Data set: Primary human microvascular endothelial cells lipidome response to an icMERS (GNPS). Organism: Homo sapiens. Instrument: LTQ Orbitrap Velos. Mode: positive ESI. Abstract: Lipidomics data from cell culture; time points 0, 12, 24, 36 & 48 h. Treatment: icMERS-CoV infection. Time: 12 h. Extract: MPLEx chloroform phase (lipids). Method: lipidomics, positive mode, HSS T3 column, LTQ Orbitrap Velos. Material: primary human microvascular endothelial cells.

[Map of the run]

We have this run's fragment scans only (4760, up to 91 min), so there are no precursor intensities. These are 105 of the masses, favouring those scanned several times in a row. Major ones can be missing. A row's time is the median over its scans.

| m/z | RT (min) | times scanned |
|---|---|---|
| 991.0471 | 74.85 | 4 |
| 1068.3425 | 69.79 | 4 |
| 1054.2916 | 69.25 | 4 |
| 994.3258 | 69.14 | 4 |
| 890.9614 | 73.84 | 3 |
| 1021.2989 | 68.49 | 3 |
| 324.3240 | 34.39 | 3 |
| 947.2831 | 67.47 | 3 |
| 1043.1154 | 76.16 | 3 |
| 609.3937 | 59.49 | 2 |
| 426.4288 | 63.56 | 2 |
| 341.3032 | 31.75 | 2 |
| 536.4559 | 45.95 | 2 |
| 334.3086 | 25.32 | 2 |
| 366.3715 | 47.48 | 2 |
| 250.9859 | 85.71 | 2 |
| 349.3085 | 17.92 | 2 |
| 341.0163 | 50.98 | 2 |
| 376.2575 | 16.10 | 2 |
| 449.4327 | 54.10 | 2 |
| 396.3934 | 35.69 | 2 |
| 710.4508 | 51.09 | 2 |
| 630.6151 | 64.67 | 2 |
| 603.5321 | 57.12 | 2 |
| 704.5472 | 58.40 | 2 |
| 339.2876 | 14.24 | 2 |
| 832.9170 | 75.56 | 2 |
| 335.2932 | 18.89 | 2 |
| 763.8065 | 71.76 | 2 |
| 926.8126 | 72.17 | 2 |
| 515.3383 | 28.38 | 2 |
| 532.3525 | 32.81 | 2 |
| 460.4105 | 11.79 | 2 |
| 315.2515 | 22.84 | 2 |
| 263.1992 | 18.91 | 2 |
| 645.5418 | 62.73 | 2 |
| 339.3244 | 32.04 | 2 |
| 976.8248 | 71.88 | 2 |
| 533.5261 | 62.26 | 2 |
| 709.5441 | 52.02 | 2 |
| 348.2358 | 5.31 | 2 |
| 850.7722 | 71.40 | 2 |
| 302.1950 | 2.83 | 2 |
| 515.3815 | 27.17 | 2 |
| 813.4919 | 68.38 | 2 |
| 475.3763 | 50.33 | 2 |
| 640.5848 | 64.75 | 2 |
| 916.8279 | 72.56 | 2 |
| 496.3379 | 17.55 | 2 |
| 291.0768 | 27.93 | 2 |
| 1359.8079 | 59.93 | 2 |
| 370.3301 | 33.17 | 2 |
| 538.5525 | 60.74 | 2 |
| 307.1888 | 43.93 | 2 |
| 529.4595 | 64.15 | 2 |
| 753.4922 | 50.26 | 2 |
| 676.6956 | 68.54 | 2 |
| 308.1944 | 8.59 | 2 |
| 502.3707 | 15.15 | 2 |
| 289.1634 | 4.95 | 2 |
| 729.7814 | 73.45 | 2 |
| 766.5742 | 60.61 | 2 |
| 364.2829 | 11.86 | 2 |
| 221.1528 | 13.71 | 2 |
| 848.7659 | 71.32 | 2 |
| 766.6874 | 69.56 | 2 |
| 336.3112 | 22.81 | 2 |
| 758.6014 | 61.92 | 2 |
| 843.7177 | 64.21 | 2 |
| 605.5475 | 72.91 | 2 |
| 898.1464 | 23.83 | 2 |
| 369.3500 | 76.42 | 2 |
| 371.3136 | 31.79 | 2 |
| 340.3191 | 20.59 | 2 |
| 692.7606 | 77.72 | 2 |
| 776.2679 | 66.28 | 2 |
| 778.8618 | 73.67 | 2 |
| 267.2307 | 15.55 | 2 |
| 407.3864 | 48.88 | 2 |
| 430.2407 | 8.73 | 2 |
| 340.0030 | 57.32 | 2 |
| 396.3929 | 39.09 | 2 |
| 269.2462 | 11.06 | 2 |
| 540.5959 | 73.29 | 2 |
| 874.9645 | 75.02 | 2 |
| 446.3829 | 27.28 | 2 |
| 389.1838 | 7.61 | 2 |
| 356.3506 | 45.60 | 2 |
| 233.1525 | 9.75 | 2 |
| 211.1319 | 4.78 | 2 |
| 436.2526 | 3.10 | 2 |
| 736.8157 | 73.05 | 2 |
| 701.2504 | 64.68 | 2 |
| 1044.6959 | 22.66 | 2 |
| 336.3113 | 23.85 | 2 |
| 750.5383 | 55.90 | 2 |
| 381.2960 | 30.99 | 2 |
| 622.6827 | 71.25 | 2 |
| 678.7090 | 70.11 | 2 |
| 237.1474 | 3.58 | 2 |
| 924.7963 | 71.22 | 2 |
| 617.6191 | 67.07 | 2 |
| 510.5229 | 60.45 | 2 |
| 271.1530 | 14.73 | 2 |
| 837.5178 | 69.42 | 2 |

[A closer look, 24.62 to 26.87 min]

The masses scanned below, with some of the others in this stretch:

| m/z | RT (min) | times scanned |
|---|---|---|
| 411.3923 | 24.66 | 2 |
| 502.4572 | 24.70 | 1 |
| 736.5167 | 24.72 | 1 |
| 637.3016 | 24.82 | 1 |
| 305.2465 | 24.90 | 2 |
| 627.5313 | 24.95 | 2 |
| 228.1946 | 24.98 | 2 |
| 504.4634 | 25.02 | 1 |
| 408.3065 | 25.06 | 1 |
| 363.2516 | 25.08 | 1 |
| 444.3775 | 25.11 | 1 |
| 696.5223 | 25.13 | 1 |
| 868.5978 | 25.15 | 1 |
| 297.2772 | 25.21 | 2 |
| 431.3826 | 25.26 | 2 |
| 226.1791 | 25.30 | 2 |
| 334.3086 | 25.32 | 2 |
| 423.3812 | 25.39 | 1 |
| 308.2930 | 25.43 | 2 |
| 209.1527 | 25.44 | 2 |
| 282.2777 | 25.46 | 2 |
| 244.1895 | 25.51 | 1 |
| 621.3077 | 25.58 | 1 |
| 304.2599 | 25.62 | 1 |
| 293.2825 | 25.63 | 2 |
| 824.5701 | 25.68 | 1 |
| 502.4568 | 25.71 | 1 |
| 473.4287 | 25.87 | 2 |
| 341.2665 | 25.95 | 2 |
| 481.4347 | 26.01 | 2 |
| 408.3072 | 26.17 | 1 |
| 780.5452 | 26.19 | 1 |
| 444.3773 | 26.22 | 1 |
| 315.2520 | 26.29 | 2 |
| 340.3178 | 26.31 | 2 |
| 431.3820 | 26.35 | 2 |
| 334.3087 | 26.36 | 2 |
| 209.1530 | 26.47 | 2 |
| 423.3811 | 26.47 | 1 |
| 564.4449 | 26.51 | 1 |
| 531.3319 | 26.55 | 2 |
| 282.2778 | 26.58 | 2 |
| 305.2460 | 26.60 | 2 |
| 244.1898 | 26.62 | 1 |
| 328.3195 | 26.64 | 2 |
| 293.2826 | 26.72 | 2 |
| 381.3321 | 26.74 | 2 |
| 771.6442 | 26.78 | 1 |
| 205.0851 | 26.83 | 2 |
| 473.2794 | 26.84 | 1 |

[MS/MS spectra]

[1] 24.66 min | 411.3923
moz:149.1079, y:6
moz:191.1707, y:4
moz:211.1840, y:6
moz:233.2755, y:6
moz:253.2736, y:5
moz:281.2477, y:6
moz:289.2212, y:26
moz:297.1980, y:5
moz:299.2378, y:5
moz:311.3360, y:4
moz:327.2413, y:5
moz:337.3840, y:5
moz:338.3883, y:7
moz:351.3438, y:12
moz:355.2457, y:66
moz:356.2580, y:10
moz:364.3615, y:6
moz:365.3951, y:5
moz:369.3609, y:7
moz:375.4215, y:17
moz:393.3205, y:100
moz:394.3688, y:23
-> Ion formula probably C25H51N2O2+. Another ion of the same compound would help confirm this. Much of the strong signal is not assigned to this ion.

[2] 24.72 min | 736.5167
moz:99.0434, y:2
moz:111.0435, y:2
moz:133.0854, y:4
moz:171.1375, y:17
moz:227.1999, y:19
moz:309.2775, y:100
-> Ion C38H74NO12+, likely [M+NH4]+ of C38H70O12; structure open. Confidence 0.76.
Assigned peaks: 171.1375 C10H19O2+ | 227.1999 C14H27O2+ | 309.2775 C20H37O2+
Ranked candidates for C38H70O12 [M+NH4]+: 20% CCCCCCCCC=CCCCCCCCC(=O)OCCOCCOCCOCCOCCOCCOCCOC(=O)CCCCC(=O)O (in silico) | 80% something else

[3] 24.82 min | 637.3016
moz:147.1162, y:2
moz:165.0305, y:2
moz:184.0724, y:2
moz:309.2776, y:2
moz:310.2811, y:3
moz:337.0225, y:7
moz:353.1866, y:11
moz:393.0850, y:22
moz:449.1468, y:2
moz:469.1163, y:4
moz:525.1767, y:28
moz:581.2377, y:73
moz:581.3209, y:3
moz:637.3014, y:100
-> Ion formula probably C33H51O8P2+. This scan alone may not settle the call. Confidence 0.63.
Assigned peaks: 337.0225 C11H15O8P2+ | 353.1866 C19H30O4P+ | 393.0850 C15H23O8P2+ | 469.1163 C21H27O8P2+ | 525.1767 C25H35O8P2+ | 581.2377 C29H43O8P2+ (C4H8 lost) | 637.3014 C33H51O8P2+ (precursor)
Ranked candidates for C33H50O8P2 [M+H]+: 34% CC(C)(C)c1ccc(OP2(=O)OCC3(CO2)COP(=O)(Oc2ccc(C(C)(C)C)cc2C(C)(C)C)OC3)c(C(C)(C)C)c1 | 66% something else

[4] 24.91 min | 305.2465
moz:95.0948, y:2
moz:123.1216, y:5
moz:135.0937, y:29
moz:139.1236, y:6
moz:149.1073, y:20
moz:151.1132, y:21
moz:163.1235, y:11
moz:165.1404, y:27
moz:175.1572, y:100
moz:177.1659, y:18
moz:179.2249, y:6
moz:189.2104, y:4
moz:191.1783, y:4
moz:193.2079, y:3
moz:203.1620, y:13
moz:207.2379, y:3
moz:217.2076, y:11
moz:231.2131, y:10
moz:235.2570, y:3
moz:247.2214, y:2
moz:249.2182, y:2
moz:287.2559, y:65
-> The ion is C20H33O2+. This scan alone may not settle the call. Much of the strong signal is not assigned to this ion.

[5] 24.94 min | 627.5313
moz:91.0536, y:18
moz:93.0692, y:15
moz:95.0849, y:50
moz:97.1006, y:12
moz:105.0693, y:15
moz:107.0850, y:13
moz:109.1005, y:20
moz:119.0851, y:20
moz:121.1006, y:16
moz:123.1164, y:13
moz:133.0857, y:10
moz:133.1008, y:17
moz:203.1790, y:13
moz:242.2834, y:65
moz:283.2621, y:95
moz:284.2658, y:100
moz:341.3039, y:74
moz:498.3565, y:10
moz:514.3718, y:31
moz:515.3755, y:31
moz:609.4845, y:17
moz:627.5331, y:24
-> Ion formula probably C41H71O4+. Confidence 0.52.
Assigned peaks: 91.0536 C7H7+ | 93.0692 C7H9+ | 95.0849 C7H11+ | 97.1006 C7H13+ | 105.0693 C8H9+ | 107.0850 C8H11+ | 109.1005 C8H13+ | 119.0851 C9H11+ | 121.1006 C9H13+ | 123.1164 C9H15+ | 133.1008 C10H13+ | 203.1790 C15H23+ | 283.2621 C18H35O2+ | 341.3039 C21H41O3+ | 627.5331 C41H71O4+ (precursor)

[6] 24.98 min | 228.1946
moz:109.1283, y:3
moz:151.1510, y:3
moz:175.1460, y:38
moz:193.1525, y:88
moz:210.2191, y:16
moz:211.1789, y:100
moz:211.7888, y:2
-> The ion is C13H26NO2+. This scan alone may not settle the call. Much of the strong signal is not assigned to this ion.

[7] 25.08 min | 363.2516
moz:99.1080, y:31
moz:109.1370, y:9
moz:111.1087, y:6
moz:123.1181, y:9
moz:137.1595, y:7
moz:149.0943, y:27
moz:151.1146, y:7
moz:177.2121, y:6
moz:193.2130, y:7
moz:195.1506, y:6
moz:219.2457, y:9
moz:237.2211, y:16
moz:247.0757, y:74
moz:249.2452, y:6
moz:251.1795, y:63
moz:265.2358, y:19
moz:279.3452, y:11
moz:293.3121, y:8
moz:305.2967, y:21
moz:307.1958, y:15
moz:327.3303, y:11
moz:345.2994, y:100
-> Ion formula probably C22H35O4+.

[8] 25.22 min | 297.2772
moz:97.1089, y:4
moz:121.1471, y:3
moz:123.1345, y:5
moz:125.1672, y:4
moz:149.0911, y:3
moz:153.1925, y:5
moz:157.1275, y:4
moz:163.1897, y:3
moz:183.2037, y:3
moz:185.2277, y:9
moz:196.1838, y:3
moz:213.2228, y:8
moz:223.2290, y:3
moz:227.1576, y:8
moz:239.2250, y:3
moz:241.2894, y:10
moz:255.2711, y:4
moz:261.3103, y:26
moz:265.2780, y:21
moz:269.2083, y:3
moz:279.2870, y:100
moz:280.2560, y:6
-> The ion is C19H37O2+. This scan alone may not settle the call. Much of the strong signal is not assigned to this ion.

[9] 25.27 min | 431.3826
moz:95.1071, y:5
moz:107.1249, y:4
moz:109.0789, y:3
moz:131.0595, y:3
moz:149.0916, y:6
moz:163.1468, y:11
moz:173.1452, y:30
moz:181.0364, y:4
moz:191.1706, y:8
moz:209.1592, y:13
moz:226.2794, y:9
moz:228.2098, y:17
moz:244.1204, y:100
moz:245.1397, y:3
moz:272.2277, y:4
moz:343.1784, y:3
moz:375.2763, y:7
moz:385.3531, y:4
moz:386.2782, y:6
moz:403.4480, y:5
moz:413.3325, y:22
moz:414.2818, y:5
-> Low-mass fragments fit 163.1468 C12H19+, 149.0916 C5H13N2O3+.

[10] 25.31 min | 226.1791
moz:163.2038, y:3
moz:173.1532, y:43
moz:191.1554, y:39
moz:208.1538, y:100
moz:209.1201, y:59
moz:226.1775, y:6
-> The ion is C13H24NO2+. This scan alone may not settle the call. Much of the strong signal is not assigned to this ion.

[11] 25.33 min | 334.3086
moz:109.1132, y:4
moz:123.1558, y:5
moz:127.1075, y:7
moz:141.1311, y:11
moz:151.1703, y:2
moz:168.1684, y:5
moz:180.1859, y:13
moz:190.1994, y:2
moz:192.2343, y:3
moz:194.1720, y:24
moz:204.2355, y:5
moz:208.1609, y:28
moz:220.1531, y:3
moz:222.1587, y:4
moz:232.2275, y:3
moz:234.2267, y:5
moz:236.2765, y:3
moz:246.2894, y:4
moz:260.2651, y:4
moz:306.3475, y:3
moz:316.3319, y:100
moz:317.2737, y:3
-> The ion is C22H40NO+. This scan alone may not settle the call. Much of the strong signal is not assigned to this ion.

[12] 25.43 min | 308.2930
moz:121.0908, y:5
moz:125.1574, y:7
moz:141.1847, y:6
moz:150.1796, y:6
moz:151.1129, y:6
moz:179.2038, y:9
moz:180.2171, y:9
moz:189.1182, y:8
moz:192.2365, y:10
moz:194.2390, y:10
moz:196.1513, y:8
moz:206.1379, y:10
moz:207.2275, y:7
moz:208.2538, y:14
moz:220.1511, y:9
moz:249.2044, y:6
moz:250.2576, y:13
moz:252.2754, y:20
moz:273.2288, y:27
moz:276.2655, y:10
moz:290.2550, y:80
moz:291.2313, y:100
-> The ion is C20H38NO+. This scan alone may not settle the call. Much of the strong signal is not assigned to this ion.

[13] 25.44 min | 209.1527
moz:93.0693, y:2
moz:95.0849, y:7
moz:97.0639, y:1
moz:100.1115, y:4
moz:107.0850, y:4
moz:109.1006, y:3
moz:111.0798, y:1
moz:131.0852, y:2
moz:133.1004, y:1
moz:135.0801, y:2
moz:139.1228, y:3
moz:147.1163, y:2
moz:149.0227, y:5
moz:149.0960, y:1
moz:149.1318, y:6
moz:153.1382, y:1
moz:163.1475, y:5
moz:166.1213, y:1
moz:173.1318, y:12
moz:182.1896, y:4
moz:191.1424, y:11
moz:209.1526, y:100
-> Ion C13H21O2+, likely [M+H]+ of C13H20O2; structure open. Confidence 0.75.
Assigned peaks: 93.0693 C7H9+ | 95.0849 C7H11+ | 97.0639 C6H9O+ | 107.0850 C8H11+ | 109.1006 C8H13+ | 111.0798 C7H11O+ (C6H10O lost) | 131.0852 C10H11+ | 133.1004 C10H13+ (C3H8O2 lost) | 135.0801 C9H11O+ (C4H10O lost) | 147.1163 C11H15+ (C2H6O2 lost) | 149.0960 C10H13O+ (C3H8O lost) | 149.1318 C11H17+ (C2H4O2 lost) | 163.1475 C12H19+ (CH2O2 lost) | 173.1318 C13H17+ (2 H2O lost) | 191.1424 C13H19O+ (H2O lost) | 209.1526 C13H21O2+ (precursor)

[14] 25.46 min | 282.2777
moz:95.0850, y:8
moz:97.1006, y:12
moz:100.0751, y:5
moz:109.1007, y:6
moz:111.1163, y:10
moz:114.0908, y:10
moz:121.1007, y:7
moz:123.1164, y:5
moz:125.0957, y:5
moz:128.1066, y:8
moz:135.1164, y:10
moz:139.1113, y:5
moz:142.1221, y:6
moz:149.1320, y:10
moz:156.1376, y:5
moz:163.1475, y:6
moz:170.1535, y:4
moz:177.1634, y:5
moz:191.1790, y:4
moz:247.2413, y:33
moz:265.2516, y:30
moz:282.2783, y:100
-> A weak lead: FA 18:1 amide, C18H35NO, [M+H]+. Confidence 0.61.
Assigned peaks: 95.0850 C7H11+ | 97.1006 C7H13+ | 100.0751 C5H10NO+ | 109.1007 C8H13+ | 111.1163 C8H15+ | 114.0908 C6H12NO+ | 121.1007 C9H13+ | 123.1164 C9H15+ | 125.0957 C8H13O+ | 128.1066 C7H14NO+ | 135.1164 C10H15+ | 139.1113 C9H15O+ | 142.1221 C8H16NO+ | 149.1320 C11H17+ | 156.1376 C9H18NO+ | 170.1535 C10H20NO+ | 247.2413 C18H31+ (H2O + NH3 lost) | 265.2516 C18H33O+ (NH3 lost) | 282.2783 C18H36NO+ (precursor)

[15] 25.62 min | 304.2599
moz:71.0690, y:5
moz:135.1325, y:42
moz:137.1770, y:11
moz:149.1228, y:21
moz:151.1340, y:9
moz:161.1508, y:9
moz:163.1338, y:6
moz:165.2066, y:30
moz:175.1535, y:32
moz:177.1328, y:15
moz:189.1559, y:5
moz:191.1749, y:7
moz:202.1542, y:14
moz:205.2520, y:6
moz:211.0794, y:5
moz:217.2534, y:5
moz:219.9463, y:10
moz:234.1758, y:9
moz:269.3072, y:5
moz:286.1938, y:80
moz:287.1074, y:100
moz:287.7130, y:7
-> The ion is C18H35NNaO+. Another ion of the same compound would help confirm this.

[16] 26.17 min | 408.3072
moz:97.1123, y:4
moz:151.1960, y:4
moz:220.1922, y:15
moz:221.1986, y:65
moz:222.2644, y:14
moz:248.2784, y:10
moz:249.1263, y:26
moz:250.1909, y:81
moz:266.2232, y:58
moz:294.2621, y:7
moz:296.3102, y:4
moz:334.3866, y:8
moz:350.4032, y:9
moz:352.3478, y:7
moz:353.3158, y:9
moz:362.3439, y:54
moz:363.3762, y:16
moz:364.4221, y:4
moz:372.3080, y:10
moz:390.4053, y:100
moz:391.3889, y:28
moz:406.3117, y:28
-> Ion formula probably C22H43NNaO4+. Another ion of the same compound would help confirm this. Much of the strong signal is not assigned to this ion.

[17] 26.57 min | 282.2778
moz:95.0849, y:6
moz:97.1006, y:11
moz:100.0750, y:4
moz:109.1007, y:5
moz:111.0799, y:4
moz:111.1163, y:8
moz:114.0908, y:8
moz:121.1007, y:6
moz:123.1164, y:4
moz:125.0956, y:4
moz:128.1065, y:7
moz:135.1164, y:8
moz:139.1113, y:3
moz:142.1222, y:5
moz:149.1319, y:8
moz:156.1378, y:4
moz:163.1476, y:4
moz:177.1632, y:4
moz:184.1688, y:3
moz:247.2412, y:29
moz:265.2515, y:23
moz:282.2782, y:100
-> A weak lead: FA 18:1 amide, C18H35NO, [M+H]+. Confidence 0.61.
Assigned peaks: 95.0849 C7H11+ | 97.1006 C7H13+ | 100.0750 C5H10NO+ | 109.1007 C8H13+ | 111.0799 C7H11O+ | 111.1163 C8H15+ | 114.0908 C6H12NO+ | 121.1007 C9H13+ | 123.1164 C9H15+ | 125.0956 C8H13O+ | 128.1065 C7H14NO+ | 135.1164 C10H15+ | 139.1113 C9H15O+ | 142.1222 C8H16NO+ | 149.1319 C11H17+ | 156.1378 C9H18NO+ | 184.1688 C11H22NO+ (C7H14 lost) | 247.2412 C18H31+ (H2O + NH3 lost) | 265.2515 C18H33O+ (NH3 lost) | 282.2782 C18H36NO+ (precursor)

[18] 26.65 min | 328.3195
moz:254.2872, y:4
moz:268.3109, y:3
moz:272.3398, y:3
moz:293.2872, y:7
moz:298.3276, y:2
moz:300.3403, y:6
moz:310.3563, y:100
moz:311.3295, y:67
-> Ion formula probably C20H42NO2+. Much of the strong signal is not assigned to this ion.

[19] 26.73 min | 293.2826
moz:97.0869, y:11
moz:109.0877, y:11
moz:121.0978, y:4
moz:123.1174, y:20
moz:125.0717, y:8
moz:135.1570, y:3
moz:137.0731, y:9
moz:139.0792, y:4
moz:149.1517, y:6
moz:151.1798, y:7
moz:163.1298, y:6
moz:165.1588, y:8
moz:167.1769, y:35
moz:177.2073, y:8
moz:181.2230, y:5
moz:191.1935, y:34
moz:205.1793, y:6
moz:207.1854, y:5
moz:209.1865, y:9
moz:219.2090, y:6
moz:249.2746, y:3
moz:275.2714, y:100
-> Ion formula probably C20H37O+.

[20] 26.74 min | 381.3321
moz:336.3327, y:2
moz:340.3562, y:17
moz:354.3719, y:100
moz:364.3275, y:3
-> Ion formula probably C24H45O3+. This scan alone may not settle the call. Much of the strong signal is not assigned to this ion.

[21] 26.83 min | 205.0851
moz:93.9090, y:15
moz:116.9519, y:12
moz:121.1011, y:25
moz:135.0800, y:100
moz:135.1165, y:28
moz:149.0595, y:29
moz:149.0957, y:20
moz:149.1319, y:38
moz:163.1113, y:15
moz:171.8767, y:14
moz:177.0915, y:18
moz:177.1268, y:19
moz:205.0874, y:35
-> Ion formula probably C12H13O3+. Confidence 0.71.
Assigned peaks: 121.1011 C9H13+ (C3O3 lost) | 135.0800 C9H11O+ (C3H2O2 lost) | 149.0595 C9H9O2+ (C3H4O lost) | 149.0957 C10H13O+ (C2O2 lost) | 205.0874 C12H13O3+ (precursor)

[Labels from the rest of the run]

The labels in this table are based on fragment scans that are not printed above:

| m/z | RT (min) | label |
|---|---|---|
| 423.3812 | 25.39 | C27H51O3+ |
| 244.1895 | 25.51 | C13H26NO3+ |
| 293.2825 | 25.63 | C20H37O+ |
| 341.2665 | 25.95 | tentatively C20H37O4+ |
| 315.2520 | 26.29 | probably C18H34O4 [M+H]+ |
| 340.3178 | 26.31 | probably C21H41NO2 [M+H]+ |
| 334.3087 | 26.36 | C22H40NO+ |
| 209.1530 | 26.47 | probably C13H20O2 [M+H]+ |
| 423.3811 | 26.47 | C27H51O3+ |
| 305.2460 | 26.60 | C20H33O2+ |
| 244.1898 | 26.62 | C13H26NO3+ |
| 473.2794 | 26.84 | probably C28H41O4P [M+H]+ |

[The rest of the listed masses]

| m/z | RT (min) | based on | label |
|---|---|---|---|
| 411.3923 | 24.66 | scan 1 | tentatively C25H51N2O2+ (the spectrum may be mixed) |
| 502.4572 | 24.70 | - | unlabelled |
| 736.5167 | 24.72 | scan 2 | probably C38H70O12 [M+NH4]+ |
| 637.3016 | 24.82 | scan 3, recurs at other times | tentatively C33H51O8P2+ (perhaps background, or a peak's tail) |
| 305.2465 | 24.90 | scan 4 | probably C20H33O2+ (the spectrum may be mixed) |
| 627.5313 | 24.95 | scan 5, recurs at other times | tentatively C41H71O4+ (perhaps background, or a peak's tail) |
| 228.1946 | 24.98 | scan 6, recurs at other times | probably C13H26NO2+ (the spectrum may be mixed) (perhaps background, or a peak's tail) |
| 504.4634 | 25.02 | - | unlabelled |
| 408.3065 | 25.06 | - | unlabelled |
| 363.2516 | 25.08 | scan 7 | tentatively C22H35O4+ |
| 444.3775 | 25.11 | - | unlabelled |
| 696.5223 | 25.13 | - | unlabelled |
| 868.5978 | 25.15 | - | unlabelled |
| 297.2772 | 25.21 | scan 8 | probably C19H37O2+ (the spectrum may be mixed) |
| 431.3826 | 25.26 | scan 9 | unlabelled |
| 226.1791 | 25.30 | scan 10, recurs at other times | probably C13H24NO2+ (the spectrum may be mixed) (perhaps background, or a peak's tail) |
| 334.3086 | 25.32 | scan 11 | probably C22H40NO+ (the spectrum may be mixed) |
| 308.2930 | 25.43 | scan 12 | probably C20H38NO+ (the spectrum may be mixed) |
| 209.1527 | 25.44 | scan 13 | probably C13H20O2 [M+H]+ |
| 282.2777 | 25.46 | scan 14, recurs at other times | tentatively FA 18:1 amide, C18H35NO [M+H]+, usually a lab contaminant (perhaps background, or a peak's tail) |
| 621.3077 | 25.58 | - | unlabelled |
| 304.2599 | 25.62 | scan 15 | probably C18H35NNaO+ |
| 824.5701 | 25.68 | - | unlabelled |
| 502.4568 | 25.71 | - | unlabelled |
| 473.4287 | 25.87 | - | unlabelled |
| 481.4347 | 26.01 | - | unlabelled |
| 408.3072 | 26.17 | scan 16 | tentatively C22H43NNaO4+ (the spectrum may be mixed) |
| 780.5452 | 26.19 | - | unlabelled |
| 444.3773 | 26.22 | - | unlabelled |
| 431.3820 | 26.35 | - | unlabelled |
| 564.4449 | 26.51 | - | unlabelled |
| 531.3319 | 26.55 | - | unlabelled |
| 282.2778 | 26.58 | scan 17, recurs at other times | tentatively FA 18:1 amide, C18H35NO [M+H]+, usually a lab contaminant (perhaps background, or a peak's tail) |
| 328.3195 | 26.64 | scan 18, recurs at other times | tentatively C20H42NO2+ (the spectrum may be mixed) (perhaps background, or a peak's tail) |
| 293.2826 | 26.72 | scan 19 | tentatively C20H37O+ |
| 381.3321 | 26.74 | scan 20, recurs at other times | tentatively C24H45O3+ (the spectrum may be mixed) (perhaps background, or a peak's tail) |
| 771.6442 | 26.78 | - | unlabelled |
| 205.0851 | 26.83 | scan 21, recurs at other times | tentatively C12H13O3+ (perhaps background, or a peak's tail) |